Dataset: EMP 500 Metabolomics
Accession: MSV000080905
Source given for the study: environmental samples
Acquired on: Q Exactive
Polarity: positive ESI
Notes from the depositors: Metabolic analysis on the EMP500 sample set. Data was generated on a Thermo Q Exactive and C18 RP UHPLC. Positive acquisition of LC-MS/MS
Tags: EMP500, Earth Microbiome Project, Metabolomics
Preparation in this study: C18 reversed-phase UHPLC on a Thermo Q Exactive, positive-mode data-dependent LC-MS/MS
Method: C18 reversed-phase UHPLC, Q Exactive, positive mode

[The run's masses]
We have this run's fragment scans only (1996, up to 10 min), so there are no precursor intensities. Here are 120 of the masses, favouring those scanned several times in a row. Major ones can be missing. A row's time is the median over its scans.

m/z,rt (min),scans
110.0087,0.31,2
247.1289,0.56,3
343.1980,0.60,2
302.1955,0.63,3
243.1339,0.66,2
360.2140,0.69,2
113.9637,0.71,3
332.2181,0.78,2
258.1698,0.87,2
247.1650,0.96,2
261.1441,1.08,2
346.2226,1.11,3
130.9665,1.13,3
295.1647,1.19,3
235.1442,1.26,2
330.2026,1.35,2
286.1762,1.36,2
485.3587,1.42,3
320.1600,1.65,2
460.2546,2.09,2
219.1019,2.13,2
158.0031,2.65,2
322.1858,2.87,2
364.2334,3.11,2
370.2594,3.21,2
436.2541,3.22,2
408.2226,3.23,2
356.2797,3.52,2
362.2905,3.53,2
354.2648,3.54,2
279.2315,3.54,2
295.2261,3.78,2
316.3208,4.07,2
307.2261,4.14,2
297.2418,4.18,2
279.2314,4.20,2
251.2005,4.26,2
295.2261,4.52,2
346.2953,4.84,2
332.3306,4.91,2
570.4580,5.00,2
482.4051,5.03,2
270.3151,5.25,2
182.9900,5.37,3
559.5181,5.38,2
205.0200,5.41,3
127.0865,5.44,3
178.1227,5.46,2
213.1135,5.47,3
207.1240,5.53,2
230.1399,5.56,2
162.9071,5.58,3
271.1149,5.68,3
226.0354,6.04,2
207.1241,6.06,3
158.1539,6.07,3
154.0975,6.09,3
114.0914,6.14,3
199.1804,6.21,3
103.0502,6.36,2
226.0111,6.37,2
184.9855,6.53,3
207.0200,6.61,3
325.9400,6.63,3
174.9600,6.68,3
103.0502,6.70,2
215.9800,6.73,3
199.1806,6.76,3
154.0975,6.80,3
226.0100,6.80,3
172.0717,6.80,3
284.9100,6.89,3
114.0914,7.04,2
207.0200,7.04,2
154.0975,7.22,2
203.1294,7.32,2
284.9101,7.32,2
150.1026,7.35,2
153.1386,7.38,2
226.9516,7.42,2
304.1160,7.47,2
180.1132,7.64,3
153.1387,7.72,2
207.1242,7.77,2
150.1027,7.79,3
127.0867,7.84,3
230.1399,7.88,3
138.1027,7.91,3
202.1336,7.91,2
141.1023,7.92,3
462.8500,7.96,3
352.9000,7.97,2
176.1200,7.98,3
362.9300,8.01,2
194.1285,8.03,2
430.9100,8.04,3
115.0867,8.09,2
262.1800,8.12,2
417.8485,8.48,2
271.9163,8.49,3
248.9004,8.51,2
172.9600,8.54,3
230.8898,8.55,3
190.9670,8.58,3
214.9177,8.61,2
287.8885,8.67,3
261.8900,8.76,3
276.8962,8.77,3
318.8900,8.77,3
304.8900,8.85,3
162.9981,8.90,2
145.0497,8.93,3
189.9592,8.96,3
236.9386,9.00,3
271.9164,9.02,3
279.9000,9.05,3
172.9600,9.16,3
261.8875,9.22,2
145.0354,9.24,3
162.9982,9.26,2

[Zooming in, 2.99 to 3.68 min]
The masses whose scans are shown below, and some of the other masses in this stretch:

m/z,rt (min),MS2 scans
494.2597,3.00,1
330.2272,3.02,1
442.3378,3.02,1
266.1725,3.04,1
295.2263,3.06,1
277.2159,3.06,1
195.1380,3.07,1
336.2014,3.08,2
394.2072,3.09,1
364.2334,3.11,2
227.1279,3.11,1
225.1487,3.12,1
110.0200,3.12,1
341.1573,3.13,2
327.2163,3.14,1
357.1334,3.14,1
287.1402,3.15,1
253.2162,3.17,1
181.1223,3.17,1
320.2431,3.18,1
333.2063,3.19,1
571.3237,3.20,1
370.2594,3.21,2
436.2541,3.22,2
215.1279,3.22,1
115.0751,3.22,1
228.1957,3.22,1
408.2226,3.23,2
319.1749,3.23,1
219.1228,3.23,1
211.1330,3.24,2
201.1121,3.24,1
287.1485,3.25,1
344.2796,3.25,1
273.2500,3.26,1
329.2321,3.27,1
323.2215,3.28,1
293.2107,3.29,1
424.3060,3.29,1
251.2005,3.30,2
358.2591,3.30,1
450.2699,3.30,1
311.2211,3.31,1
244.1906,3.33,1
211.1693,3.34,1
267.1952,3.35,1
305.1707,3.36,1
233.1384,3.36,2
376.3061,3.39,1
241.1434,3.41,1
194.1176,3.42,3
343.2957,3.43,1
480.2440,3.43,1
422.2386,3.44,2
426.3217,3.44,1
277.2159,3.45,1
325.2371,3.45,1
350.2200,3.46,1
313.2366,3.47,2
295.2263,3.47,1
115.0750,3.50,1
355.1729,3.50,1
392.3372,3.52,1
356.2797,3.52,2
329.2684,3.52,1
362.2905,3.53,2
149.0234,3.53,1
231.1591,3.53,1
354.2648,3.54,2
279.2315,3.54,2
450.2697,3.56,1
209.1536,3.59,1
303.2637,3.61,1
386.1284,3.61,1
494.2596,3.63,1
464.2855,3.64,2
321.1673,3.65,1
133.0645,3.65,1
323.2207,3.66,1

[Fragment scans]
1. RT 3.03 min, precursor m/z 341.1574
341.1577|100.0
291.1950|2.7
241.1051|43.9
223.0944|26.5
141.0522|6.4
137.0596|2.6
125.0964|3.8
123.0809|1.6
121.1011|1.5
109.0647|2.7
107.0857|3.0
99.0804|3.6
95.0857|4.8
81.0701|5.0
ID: Likely formula C15H26O7 ([M+Na]+, ion C15H26NaO7+).
Peak formulas, by exact mass: 81.0701: C6H9+; 95.0857: C7H11+; 99.0804: C6H11O+; 107.0857: C8H11+; 109.0647: C7H9O+; 125.0964: C8H13O+; 137.0596: C8H9O2+; 141.0522: C5H10NaO3+; 223.0944: C10H16NaO4+; 241.1051: C10H18NaO5+; 341.1577: precursor

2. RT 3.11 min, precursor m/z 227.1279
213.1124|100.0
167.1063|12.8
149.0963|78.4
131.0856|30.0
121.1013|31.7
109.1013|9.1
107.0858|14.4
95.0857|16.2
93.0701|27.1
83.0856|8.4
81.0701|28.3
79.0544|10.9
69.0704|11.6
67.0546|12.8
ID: Likely formula C12H18O4 ([M+H]+, ion C12H19O4+).
Peak formulas, by exact mass: 67.0546: C5H7+; 69.0704: C5H9+; 79.0544: C6H7+; 81.0701: C6H9+; 83.0856: C6H11+; 93.0701: C7H9+; 95.0857: C7H11+; 107.0858: C8H11+; 109.1013: C8H13+; 121.1013: C9H13+; 131.0856: C10H11+; 149.0963: C10H13O+ loss of C2H6O3; 167.1063: C10H15O2+ loss of C2H4O2; 213.1124: C11H17O4+ loss of CH2

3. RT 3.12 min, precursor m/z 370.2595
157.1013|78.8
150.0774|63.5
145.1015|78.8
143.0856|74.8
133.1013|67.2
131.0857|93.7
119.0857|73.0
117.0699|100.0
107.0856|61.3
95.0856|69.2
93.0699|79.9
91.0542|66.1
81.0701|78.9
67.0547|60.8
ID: Likely formula C20H32O5 ([M+NH4]+, ion C20H36NO5+).
Peak formulas, by exact mass: 67.0547: C5H7+; 81.0701: C6H9+; 91.0542: C7H7+; 93.0699: C7H9+; 95.0856: C7H11+; 107.0856: C8H11+; 117.0699: C9H9+; 119.0857: C9H11+; 131.0857: C10H11+; 133.1013: C10H13+; 143.0856: C11H11+; 145.1015: C11H13+; 157.1013: C12H13+

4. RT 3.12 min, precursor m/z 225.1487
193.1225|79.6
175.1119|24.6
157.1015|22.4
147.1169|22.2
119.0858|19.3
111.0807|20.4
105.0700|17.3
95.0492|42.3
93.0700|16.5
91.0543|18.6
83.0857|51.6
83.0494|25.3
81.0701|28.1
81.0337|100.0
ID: Likely formula C13H20O3 ([M+H]+, ion C13H21O3+).
Peak formulas, by exact mass: 81.0337: C5H5O+; 81.0701: C6H9+; 83.0494: C5H7O+; 83.0857: C6H11+; 91.0543: C7H7+; 93.0700: C7H9+; 95.0492: C6H7O+; 105.0700: C8H9+; 111.0807: C7H11O+; 119.0858: C9H11+; 147.1169: C11H15+ loss of C2H6O3; 157.1015: C12H13+; 175.1119: C12H15O+; 193.1225: C12H17O2+ loss of CH4O

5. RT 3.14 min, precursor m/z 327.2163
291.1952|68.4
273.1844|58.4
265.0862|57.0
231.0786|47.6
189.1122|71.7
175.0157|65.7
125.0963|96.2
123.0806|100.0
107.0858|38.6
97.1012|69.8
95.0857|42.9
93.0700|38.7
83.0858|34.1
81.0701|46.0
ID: Likely formula C18H30O5 ([M+H]+, ion C18H31O5+).
Peak formulas, by exact mass: 81.0701: C6H9+; 83.0858: C6H11+; 93.0700: C7H9+; 95.0857: C7H11+; 97.1012: C7H13+; 107.0858: C8H11+; 123.0806: C8H11O+; 125.0963: C8H13O+; 189.1122: C9H17O4+; 273.1844: C18H25O2+ loss of 3 H2O; 291.1952: C18H27O3+ loss of 2 H2O

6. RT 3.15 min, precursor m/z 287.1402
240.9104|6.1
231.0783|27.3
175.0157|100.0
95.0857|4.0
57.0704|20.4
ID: Likely formula C14H23O4P ([M+H]+, ion C14H24O4P+).
Peak formulas, by exact mass: 57.0704: C4H9+; 175.0157: C6H8O4P+; 231.0783: C10H16O4P+ loss of C4H8

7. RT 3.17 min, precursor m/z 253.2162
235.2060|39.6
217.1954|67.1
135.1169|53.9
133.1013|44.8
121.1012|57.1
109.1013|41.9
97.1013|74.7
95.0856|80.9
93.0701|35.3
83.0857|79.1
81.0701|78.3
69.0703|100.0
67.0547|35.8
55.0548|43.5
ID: Ion formula C16H29O2+; adduct and structure open. Class: Fatty Acyls.
Peak formulas, by exact mass: 55.0548: C4H7+; 67.0547: C5H7+; 69.0703: C5H9+; 81.0701: C6H9+; 83.0857: C6H11+; 93.0701: C7H9+; 95.0856: C7H11+; 97.1013: C7H13+; 109.1013: C8H13+; 121.1012: C9H13+; 133.1013: C10H13+; 135.1169: C10H15+; 217.1954: C16H25+ loss of 2 H2O; 235.2060: C16H27O+ loss of H2O

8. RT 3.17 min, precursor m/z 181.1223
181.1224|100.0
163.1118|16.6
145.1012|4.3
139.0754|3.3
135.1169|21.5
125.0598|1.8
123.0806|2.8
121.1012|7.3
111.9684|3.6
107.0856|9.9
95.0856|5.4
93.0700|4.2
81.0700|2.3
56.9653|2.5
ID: C11H16O2, seen as [M+H]+. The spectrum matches Dihydroactinidiolide, CC1(C)CCCC2(C)OC(=O)C=C12 (MSI level 2). Class: Organoheterocyclic compounds > Benzofurans.
Peak formulas, by exact mass: 81.0700: C6H9+; 93.0700: C7H9+ loss of C4H8O2; 95.0856: C7H11+ loss of C4H6O2; 107.0856: C8H11+ loss of C3H6O2; 121.1012: C9H13+ loss of C2H4O2; 123.0806: C8H11O+ loss of C3H6O; 125.0598: C7H9O2+ loss of C4H8; 135.1169: C10H15+ loss of CH2O2; 139.0754: C8H11O2+ loss of C3H6; 145.1012: C11H13+ loss of 2 H2O; 163.1118: C11H15O+ loss of H2O; 181.1224: precursor

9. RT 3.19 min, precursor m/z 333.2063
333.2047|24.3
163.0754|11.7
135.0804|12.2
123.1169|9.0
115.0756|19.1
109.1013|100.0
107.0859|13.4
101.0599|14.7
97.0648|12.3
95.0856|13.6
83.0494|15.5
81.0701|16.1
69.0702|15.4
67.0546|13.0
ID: Ion formula C20H29O4+; adduct and structure open.
Peak formulas, by exact mass: 67.0546: C5H7+; 69.0702: C5H9+; 81.0701: C6H9+; 83.0494: C5H7O+; 95.0856: C7H11+; 97.0648: C6H9O+; 101.0599: C5H9O2+; 107.0859: C8H11+; 109.1013: C8H13+; 115.0756: C6H11O2+; 123.1169: C9H15+; 135.0804: C9H11O+; 163.0754: C10H11O2+; 333.2047: precursor

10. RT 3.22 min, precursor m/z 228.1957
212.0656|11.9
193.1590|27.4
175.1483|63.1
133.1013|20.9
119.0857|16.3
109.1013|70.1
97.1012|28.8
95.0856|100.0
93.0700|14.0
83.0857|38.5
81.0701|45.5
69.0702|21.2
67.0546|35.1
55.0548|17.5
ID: Ion formula C13H26NO2+; adduct and structure open. Class: Fatty Acyls.
Peak formulas, by exact mass: 55.0548: C4H7+; 67.0546: C5H7+; 69.0702: C5H9+; 81.0701: C6H9+; 83.0857: C6H11+; 93.0700: C7H9+; 95.0856: C7H11+; 97.1012: C7H13+; 109.1013: C8H13+; 119.0857: C9H11+; 133.1013: C10H13+; 175.1483: C13H19+ loss of 2 H2O + NH3; 193.1590: C13H21O+ loss of H2O + NH3

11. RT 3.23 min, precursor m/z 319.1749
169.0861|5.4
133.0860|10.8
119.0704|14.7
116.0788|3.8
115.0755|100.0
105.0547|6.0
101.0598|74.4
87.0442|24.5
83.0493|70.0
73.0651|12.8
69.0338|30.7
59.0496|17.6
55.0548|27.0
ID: Likely formula C15H26O7 ([M+H]+, ion C15H27O7+).
Peak formulas, by exact mass: 55.0548: C4H7+; 59.0496: C3H7O+; 69.0338: C4H5O+; 73.0651: C4H9O+; 83.0493: C5H7O+; 87.0442: C4H7O2+; 101.0598: C5H9O2+; 105.0547: C4H9O3+; 115.0755: C6H11O2+; 119.0704: C5H11O3+; 133.0860: C6H13O3+; 169.0861: C9H13O3+

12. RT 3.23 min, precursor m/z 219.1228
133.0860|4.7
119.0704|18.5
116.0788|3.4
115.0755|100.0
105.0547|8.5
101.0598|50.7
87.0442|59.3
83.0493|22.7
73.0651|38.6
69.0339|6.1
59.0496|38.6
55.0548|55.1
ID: Likely formula C10H18O5 ([M+H]+, ion C10H19O5+).
Peak formulas, by exact mass: 55.0548: C4H7+; 59.0496: C3H7O+; 69.0339: C4H5O+; 73.0651: C4H9O+; 83.0493: C5H7O+; 87.0442: C4H7O2+; 101.0598: C5H9O2+; 105.0547: C4H9O3+; 115.0755: C6H11O2+; 119.0704: C5H11O3+; 133.0860: C6H13O3+ loss of C4H6O2
Chance of each structure for C10H18O5 [M+H]+: 3-(3-hydroxypentanoyloxy)pentanoic acid, CCC(O)CC(=O)OC(CC)CC(=O)O (4%); methyl 3-(3-hydroxybutanoyloxy)pentanoate, CCC(CC(=O)OC)OC(=O)CC(C)O (4%); 3-(3-hydroxyhexanoyloxy)butanoic acid, CCCC(O)CC(=O)OC(C)CC(=O)O (4%); something else (88%)

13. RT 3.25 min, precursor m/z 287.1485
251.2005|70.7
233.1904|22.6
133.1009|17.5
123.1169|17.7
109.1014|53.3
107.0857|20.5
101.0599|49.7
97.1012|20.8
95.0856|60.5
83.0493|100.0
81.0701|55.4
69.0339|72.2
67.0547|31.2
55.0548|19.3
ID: Ion formula probably C14H23O6+. This scan alone may not settle the call.
Peak formulas, by exact mass: 55.0548: C4H7+; 67.0547: C5H7+; 69.0339: C4H5O+; 81.0701: C6H9+; 83.0493: C5H7O+; 95.0856: C7H11+; 97.1012: C7H13+; 101.0599: C5H9O2+; 107.0857: C8H11+; 109.1014: C8H13+; 123.1169: C9H15+; 133.1009: C10H13+

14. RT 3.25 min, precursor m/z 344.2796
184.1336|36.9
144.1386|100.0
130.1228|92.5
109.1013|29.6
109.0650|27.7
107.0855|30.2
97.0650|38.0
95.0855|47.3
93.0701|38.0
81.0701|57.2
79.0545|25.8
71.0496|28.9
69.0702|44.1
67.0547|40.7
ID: Ion formula C19H38NO4+; adduct and structure open.
Peak formulas, by exact mass: 67.0547: C5H7+; 69.0702: C5H9+; 71.0496: C4H7O+; 79.0545: C6H7+; 81.0701: C6H9+; 93.0701: C7H9+; 95.0855: C7H11+; 97.0650: C6H9O+; 107.0855: C8H11+; 109.0650: C7H9O+; 109.1013: C8H13+; 184.1336: C10H18NO2+

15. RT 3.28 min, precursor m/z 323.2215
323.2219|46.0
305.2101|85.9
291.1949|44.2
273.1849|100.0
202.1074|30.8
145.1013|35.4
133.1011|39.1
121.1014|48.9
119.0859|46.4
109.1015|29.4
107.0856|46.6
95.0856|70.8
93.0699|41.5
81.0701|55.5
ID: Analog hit: FA 18:3;O2 | [M+H-H2O]+ | delta +30.0106 | +CH2O. That gives C19H31O4+. The link is tentative.
Peak formulas, by exact mass: 81.0701: C6H9+; 93.0699: C7H9+; 95.0856: C7H11+; 107.0856: C8H11+; 109.1015: C8H13+; 119.0859: C9H11+; 121.1014: C9H13+; 133.1011: C10H13+; 145.1013: C11H13+; 305.2101: C19H29O3+ loss of H2O; 323.2219: precursor

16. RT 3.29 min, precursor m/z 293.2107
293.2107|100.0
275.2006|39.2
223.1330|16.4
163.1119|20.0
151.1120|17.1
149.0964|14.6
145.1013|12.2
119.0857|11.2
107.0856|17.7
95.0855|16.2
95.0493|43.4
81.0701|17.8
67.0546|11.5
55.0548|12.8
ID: Ion formula C18H29O3+; adduct and structure open.
Peak formulas, by exact mass: 55.0548: C4H7+; 67.0546: C5H7+; 81.0701: C6H9+; 95.0493: C6H7O+; 95.0855: C7H11+; 107.0856: C8H11+; 119.0857: C9H11+; 145.1013: C11H13+; 149.0964: C10H13O+; 151.1120: C10H15O+; 163.1119: C11H15O+; 223.1330: C13H19O3+ loss of C5H10; 275.2006: C18H27O2+ loss of H2O; 293.2107: precursor

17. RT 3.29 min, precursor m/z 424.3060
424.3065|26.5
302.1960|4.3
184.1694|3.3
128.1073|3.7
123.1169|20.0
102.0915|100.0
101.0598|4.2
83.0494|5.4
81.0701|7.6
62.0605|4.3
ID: Ion formula C24H42NO5+; adduct and structure open.
Peak formulas, by exact mass: 62.0605: C2H8NO+; 81.0701: C6H9+; 83.0494: C5H7O+; 101.0598: C5H9O2+; 102.0915: C5H12NO+; 123.1169: C9H15+; 302.1960: C15H28NO5+; 424.3065: precursor

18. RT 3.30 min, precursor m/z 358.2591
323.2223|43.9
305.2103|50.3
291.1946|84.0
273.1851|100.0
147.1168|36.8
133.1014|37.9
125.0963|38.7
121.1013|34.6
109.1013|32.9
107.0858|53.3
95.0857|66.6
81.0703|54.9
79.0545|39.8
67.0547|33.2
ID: Likely formula C19H32O5 ([M+NH4]+, ion C19H36NO5+). Class: Fatty Acyls.
Peak formulas, by exact mass: 67.0547: C5H7+; 79.0545: C6H7+; 81.0703: C6H9+; 95.0857: C7H11+; 107.0858: C8H11+; 109.1013: C8H13+; 121.1013: C9H13+; 125.0963: C8H13O+; 133.1014: C10H13+; 147.1168: C11H15+; 273.1851: C18H25O2+; 291.1946: C18H27O3+; 305.2103: C19H29O3+ loss of 2 H2O + NH3; 323.2223: C19H31O4+ loss of H2O + NH3

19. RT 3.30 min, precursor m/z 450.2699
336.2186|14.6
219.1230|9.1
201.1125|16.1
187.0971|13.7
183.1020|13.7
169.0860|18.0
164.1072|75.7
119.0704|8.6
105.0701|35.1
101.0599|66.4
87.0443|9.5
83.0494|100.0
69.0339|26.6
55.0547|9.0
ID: Ion formula C21H40NO9+; adduct and structure open.
Peak formulas, by exact mass: 55.0547: C4H7+; 69.0339: C4H5O+; 83.0494: C5H7O+; 87.0443: C4H7O2+; 101.0599: C5H9O2+; 105.0701: C8H9+; 119.0704: C5H11O3+; 164.1072: C10H14NO+; 169.0860: C9H13O3+; 183.1020: C10H15O3+; 187.0971: C9H15O4+; 201.1125: C10H17O4+; 219.1230: C10H19O5+; 336.2186: C19H30NO4+

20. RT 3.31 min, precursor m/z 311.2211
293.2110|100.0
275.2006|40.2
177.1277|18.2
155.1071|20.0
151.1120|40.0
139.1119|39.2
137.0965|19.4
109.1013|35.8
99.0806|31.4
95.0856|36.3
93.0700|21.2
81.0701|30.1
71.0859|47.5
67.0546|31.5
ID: Ion formula C18H31O4+; adduct and structure open.
Peak formulas, by exact mass: 67.0546: C5H7+; 71.0859: C5H11+; 81.0701: C6H9+; 93.0700: C7H9+; 95.0856: C7H11+; 99.0806: C6H11O+; 109.1013: C8H13+; 137.0965: C9H13O+; 139.1119: C9H15O+; 151.1120: C10H15O+; 155.1071: C9H15O2+; 177.1277: C12H17O+; 275.2006: C18H27O2+ loss of 2 H2O; 293.2110: C18H29O3+ loss of H2O

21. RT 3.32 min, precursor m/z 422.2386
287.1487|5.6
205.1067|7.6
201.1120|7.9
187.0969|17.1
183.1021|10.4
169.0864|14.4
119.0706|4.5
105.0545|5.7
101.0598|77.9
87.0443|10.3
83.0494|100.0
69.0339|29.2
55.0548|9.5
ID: Likely formula C19H32O9 ([M+NH4]+, ion C19H36NO9+). Class: Carboxylic acids and derivatives.
Peak formulas, by exact mass: 55.0548: C4H7+; 69.0339: C4H5O+; 83.0494: C5H7O+; 87.0443: C4H7O2+; 101.0598: C5H9O2+; 105.0545: C4H9O3+; 119.0706: C5H11O3+; 169.0864: C9H13O3+; 183.1021: C10H15O3+; 187.0969: C9H15O4+; 201.1120: C10H17O4+; 205.1067: C9H17O5+; 287.1487: C14H23O6+

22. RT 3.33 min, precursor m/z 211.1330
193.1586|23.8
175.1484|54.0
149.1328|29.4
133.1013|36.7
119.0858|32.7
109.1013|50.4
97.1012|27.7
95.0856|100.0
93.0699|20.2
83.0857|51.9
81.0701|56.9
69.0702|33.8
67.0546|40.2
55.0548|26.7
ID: Ion formula C12H19O3+; adduct and structure open.
Peak formulas, by exact mass: 55.0548: C4H7+; 67.0546: C5H7+; 69.0702: C5H9+; 81.0701: C6H9+; 83.0857: C6H11+; 93.0699: C7H9+; 95.0856: C7H11+; 97.1012: C7H13+; 109.1013: C8H13+; 119.0858: C9H11+ loss of C3H8O3; 133.1013: C10H13+ loss of C2H6O3; 149.1328: C11H17+ loss of CH2O3

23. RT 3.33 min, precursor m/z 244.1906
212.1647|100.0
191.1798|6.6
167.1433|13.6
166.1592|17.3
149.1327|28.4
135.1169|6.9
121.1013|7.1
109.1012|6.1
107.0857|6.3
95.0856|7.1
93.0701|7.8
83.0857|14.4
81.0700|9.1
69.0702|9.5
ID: Likely formula C13H25NO3 ([M+H]+, ion C13H26NO3+). Class: Fatty Acyls.
Peak formulas, by exact mass: 69.0702: C5H9+; 81.0700: C6H9+; 83.0857: C6H11+; 93.0701: C7H9+; 95.0856: C7H11+; 107.0857: C8H11+; 109.1012: C8H13+; 121.1013: C9H13+; 135.1169: C10H15+; 149.1327: C11H17+; 166.1592: C11H20N+ loss of C2H6O3; 167.1433: C11H19O+ loss of C2H7NO2; 212.1647: C12H22NO2+ loss of CH4O

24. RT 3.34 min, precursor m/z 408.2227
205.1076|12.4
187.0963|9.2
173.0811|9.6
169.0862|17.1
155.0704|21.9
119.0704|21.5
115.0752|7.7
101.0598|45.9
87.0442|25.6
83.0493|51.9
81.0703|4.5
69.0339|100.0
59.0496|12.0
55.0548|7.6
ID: Likely formula C18H30O9 ([M+NH4]+, ion C18H34NO9+).
Peak formulas, by exact mass: 55.0548: C4H7+; 59.0496: C3H7O+; 69.0339: C4H5O+; 81.0703: C6H9+; 83.0493: C5H7O+; 87.0442: C4H7O2+; 101.0598: C5H9O2+; 115.0752: C6H11O2+; 119.0704: C5H11O3+; 155.0704: C8H11O3+; 169.0862: C9H13O3+; 173.0811: C8H13O4+; 187.0963: C9H15O4+; 205.1076: C9H17O5+

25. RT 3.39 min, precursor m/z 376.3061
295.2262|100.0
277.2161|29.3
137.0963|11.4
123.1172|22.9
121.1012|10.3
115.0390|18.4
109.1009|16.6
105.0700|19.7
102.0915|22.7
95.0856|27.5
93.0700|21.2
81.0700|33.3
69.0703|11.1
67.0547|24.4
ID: Ion formula C20H42NO5+; adduct and structure open. Class: Fatty Acyls.
Peak formulas, by exact mass: 67.0547: C5H7+; 69.0703: C5H9+; 81.0700: C6H9+; 93.0700: C7H9+; 95.0856: C7H11+; 105.0700: C8H9+; 109.1009: C8H13+; 115.0390: C5H7O3+; 121.1012: C9H13+; 123.1172: C9H15+; 137.0963: C9H13O+; 277.2161: C18H29O2+; 295.2262: C18H31O3+

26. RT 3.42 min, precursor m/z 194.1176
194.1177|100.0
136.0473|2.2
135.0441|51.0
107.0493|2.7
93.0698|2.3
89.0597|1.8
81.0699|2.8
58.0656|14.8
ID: Ion formula C11H16NO2+; adduct and structure open.
Peak formulas, by exact mass: 58.0656: C3H8N+; 81.0699: C6H9+; 93.0698: C7H9+; 107.0493: C7H7O+ loss of C4H9NO; 135.0441: C8H7O2+ loss of C3H9N; 194.1177: precursor

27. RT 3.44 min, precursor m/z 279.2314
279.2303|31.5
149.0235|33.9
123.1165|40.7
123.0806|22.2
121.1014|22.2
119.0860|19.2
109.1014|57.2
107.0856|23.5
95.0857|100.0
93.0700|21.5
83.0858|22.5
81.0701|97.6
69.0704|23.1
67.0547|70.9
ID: C18H32O3, seen as [M+H-H2O]+: FA 18:2;O.
Peak formulas, by exact mass: 67.0547: C5H7+; 69.0704: C5H9+; 81.0701: C6H9+; 83.0858: C6H11+; 93.0700: C7H9+; 95.0857: C7H11+; 107.0856: C8H11+; 109.1014: C8H13+; 119.0860: C9H11+; 121.1014: C9H13+; 123.0806: C8H11O+; 123.1165: C9H15+; 279.2303: precursor

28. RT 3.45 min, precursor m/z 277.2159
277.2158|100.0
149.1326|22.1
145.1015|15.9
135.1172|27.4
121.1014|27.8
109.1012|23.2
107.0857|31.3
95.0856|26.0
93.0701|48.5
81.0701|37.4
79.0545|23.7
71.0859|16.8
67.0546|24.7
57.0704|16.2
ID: C18H28O2, seen as [M+H]+: FA 18:4. Double-bond position and branching are not determined.
Peak formulas, by exact mass: 57.0704: C4H9+; 67.0546: C5H7+; 71.0859: C5H11+; 79.0545: C6H7+; 81.0701: C6H9+; 93.0701: C7H9+; 95.0856: C7H11+; 107.0857: C8H11+; 109.1012: C8H13+; 121.1014: C9H13+; 135.1172: C10H15+; 145.1015: C11H13+; 149.1326: C11H17+; 277.2158: precursor

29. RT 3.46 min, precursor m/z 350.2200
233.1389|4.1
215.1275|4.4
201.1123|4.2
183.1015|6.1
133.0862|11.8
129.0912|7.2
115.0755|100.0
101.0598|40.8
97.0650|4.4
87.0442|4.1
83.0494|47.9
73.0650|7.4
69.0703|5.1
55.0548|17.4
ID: Likely formula C16H28O7 ([M+NH4]+, ion C16H32NO7+).
Peak formulas, by exact mass: 55.0548: C4H7+; 69.0703: C5H9+; 73.0650: C4H9O+; 83.0494: C5H7O+; 87.0442: C4H7O2+; 97.0650: C6H9O+; 101.0598: C5H9O2+; 115.0755: C6H11O2+; 129.0912: C7H13O2+; 133.0862: C6H13O3+; 183.1015: C10H15O3+; 201.1123: C10H17O4+; 215.1275: C11H19O4+; 233.1389: C11H21O5+

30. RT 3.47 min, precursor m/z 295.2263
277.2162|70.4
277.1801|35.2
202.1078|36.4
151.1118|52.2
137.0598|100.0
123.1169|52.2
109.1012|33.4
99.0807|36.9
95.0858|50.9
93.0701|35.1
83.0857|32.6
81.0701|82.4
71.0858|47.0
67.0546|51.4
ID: Ion formula C18H31O3+; adduct and structure open.
Peak formulas, by exact mass: 67.0546: C5H7+; 71.0858: C5H11+; 81.0701: C6H9+; 83.0857: C6H11+; 93.0701: C7H9+; 95.0858: C7H11+; 99.0807: C6H11O+; 109.1012: C8H13+; 123.1169: C9H15+; 137.0598: C8H9O2+; 151.1118: C10H15O+; 277.2162: C18H29O2+ loss of H2O

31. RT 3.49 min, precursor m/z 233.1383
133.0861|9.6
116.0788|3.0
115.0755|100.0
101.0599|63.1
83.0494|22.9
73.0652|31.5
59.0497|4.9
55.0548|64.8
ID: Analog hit: Ethylene glycol diglycidyl ether | C(COCC1CO1)OCC1CO1 | [M+H]+ | delta +58.0419 | +C3H6O. Likely C11H20O5, observed as [M+H]+. Treat the relationship as a lead only.
Peak formulas, by exact mass: 55.0548: C4H7+; 59.0497: C3H7O+; 73.0652: C4H9O+; 83.0494: C5H7O+; 101.0599: C5H9O2+; 115.0755: C6H11O2+; 133.0861: C6H13O3+

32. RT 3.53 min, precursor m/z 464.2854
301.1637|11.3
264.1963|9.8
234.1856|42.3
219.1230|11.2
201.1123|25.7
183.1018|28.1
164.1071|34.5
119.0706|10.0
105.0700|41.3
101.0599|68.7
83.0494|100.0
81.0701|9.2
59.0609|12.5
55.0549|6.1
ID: Ion formula C22H42NO9+; adduct and structure open.
Peak formulas, by exact mass: 55.0549: C4H7+; 81.0701: C6H9+; 83.0494: C5H7O+; 101.0599: C5H9O2+; 105.0700: C8H9+; 119.0706: C5H11O3+; 164.1071: C10H14NO+; 183.1018: C10H15O3+; 201.1123: C10H17O4+; 219.1230: C10H19O5+; 234.1856: C15H24NO+; 301.1637: C15H25O6+

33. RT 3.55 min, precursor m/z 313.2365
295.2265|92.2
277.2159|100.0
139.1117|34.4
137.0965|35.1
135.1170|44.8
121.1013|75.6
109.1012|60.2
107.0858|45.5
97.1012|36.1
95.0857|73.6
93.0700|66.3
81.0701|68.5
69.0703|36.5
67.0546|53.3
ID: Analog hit: FA 18:2;O3 | [M+H-H2O]+ | delta +2.0157 | +H2. That gives C18H33O4+. Suggests two more hydrogens (a reduced form). The link is tentative.
Peak formulas, by exact mass: 67.0546: C5H7+; 69.0703: C5H9+; 81.0701: C6H9+; 93.0700: C7H9+; 95.0857: C7H11+; 97.1012: C7H13+; 107.0858: C8H11+; 109.1012: C8H13+; 121.1013: C9H13+; 135.1170: C10H15+; 137.0965: C9H13O+; 139.1117: C9H15O+; 277.2159: C18H29O2+ loss of 2 H2O; 295.2265: C18H31O3+ loss of H2O

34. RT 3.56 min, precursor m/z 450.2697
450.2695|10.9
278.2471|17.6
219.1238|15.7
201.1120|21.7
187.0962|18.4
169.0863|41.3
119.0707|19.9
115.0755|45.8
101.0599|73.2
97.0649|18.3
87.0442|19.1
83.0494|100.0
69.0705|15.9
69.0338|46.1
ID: Likely formula C21H36O9 ([M+NH4]+, ion C21H40NO9+). Class: Carboxylic acids and derivatives.
Peak formulas, by exact mass: 69.0338: C4H5O+; 69.0705: C5H9+; 83.0494: C5H7O+; 87.0442: C4H7O2+; 97.0649: C6H9O+; 101.0599: C5H9O2+; 115.0755: C6H11O2+; 119.0707: C5H11O3+; 169.0863: C9H13O3+; 187.0962: C9H15O4+; 201.1120: C10H17O4+; 219.1238: C10H19O5+; 278.2471: C18H32NO+; 450.2695: precursor

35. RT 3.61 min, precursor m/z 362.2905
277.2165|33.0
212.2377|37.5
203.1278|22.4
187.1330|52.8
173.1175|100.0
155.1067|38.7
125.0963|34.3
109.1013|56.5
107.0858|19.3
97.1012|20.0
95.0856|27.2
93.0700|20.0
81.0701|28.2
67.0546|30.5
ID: Ion formula C19H40NO5+; adduct and structure open. Class: Fatty Acyls.
Peak formulas, by exact mass: 67.0546: C5H7+; 81.0701: C6H9+; 93.0700: C7H9+; 95.0856: C7H11+; 97.1012: C7H13+; 107.0858: C8H11+; 109.1013: C8H13+; 125.0963: C8H13O+; 155.1067: C9H15O2+; 173.1175: C9H17O3+; 187.1330: C10H19O3+; 203.1278: C10H19O4+; 212.2377: C14H30N+; 277.2165: C18H29O2+

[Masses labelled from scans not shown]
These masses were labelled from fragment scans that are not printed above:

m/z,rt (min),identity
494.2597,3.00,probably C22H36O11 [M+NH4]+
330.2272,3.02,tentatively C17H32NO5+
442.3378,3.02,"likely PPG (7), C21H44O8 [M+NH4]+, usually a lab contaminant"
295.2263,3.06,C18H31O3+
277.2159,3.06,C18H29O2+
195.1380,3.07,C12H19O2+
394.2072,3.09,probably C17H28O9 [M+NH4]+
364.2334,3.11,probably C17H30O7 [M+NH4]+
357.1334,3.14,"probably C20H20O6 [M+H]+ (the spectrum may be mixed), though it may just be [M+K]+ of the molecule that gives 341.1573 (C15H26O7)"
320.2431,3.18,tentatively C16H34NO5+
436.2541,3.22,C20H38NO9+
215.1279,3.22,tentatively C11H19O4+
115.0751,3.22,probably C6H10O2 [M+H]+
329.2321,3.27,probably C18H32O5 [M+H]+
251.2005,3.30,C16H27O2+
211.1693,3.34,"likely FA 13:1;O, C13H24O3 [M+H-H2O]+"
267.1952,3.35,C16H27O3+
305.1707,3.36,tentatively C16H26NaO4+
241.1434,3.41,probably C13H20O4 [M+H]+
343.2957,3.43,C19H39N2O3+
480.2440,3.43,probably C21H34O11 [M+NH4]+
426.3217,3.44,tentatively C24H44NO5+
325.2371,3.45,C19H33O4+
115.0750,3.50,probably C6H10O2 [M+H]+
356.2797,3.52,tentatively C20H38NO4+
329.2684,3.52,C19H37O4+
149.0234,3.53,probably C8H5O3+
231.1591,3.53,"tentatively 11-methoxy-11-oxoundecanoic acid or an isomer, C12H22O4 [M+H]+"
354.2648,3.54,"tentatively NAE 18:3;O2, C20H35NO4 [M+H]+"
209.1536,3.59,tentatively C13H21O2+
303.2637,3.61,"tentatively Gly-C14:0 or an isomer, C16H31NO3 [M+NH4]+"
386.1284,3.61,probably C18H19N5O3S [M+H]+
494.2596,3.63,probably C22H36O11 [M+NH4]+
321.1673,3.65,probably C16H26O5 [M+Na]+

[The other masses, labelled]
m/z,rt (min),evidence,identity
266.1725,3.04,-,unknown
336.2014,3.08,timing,probably [M+NH4]+ of the molecule that gives 341.1573 (C15H26O7)
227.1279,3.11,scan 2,probably C12H18O4 [M+H]+
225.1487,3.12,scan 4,probably C13H20O3 [M+H]+
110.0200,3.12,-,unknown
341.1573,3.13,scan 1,probably C15H26O7 [M+Na]+
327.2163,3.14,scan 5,probably C18H30O5 [M+H]+
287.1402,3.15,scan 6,probably C14H23O4P [M+H]+
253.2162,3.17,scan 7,C16H29O2+
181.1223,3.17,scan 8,"putatively Dihydroactinidiolide, C11H16O2 [M+H]+"
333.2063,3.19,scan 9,C20H29O4+
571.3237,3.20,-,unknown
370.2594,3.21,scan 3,probably C20H32O5 [M+NH4]+
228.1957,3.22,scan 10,C13H26NO2+
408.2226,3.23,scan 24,probably C18H30O9 [M+NH4]+
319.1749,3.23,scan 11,probably C15H26O7 [M+H]+
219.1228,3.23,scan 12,probably C10H18O5 [M+H]+
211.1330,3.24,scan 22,C12H19O3+
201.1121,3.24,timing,probably [M+H-H2O]+ of the molecule that gives 219.1228 (C10H18O5)
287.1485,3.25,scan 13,tentatively C14H23O6+
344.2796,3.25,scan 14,C19H38NO4+
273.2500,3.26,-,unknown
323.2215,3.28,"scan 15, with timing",probably [M+H-H2O]+ of the molecule that gives 358.2591 (C19H32O5)
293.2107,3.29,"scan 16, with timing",probably [M+H-2H2O]+ of the molecule that gives 329.2321 (C18H32O5)
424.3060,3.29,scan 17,C24H42NO5+
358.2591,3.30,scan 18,probably C19H32O5 [M+NH4]+
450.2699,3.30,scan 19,C21H40NO9+
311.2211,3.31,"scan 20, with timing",probably [M+H-H2O]+ of the molecule that gives 329.2321 (C18H32O5)
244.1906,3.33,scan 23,probably C13H25NO3 [M+H]+
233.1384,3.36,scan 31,probably C11H20O5 [M+H]+
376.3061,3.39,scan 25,C20H42NO5+
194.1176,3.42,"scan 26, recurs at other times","C11H16NO2+ (perhaps background, or a peak's tail)"
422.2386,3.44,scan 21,probably C19H32O9 [M+NH4]+
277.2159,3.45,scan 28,"putatively FA 18:4, C18H28O2 [M+H]+"
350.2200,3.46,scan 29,probably C16H28O7 [M+NH4]+
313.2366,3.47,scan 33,C18H33O4+
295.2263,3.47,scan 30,C18H31O3+
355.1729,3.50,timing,probably [M+Na]+ of the molecule that gives 350.2200 (C16H28O7)
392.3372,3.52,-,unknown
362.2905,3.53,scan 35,C19H40NO5+
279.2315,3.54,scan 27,"putatively FA 18:2;O, C18H32O3 [M+H-H2O]+"
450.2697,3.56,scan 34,probably C21H36O9 [M+NH4]+
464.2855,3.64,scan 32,C22H42NO9+
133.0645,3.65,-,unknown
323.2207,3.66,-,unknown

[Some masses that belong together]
- At 3.13 min, 2 masses probably come from one molecule, C15H26O7: 341.1573 [M+Na]+ and 336.2014 [M+NH4]+.
- At 3.23 min, 2 masses probably come from one molecule, C10H18O5: 219.1228 [M+H]+ and 201.1121 [M+H-H2O]+.
- At 3.27 min, 3 masses probably come from one molecule, C18H32O5: 329.2321 [M+H]+, 311.2211 [M+H-H2O]+ and 293.2107 [M+H-2H2O]+.
- At 3.30 min, 2 masses probably come from one molecule, C19H32O5: 358.2591 [M+NH4]+ and 323.2215 [M+H-H2O]+.
- At 3.46 min, 2 masses probably come from one molecule, C16H28O7: 350.2200 [M+NH4]+ and 355.1729 [M+Na]+.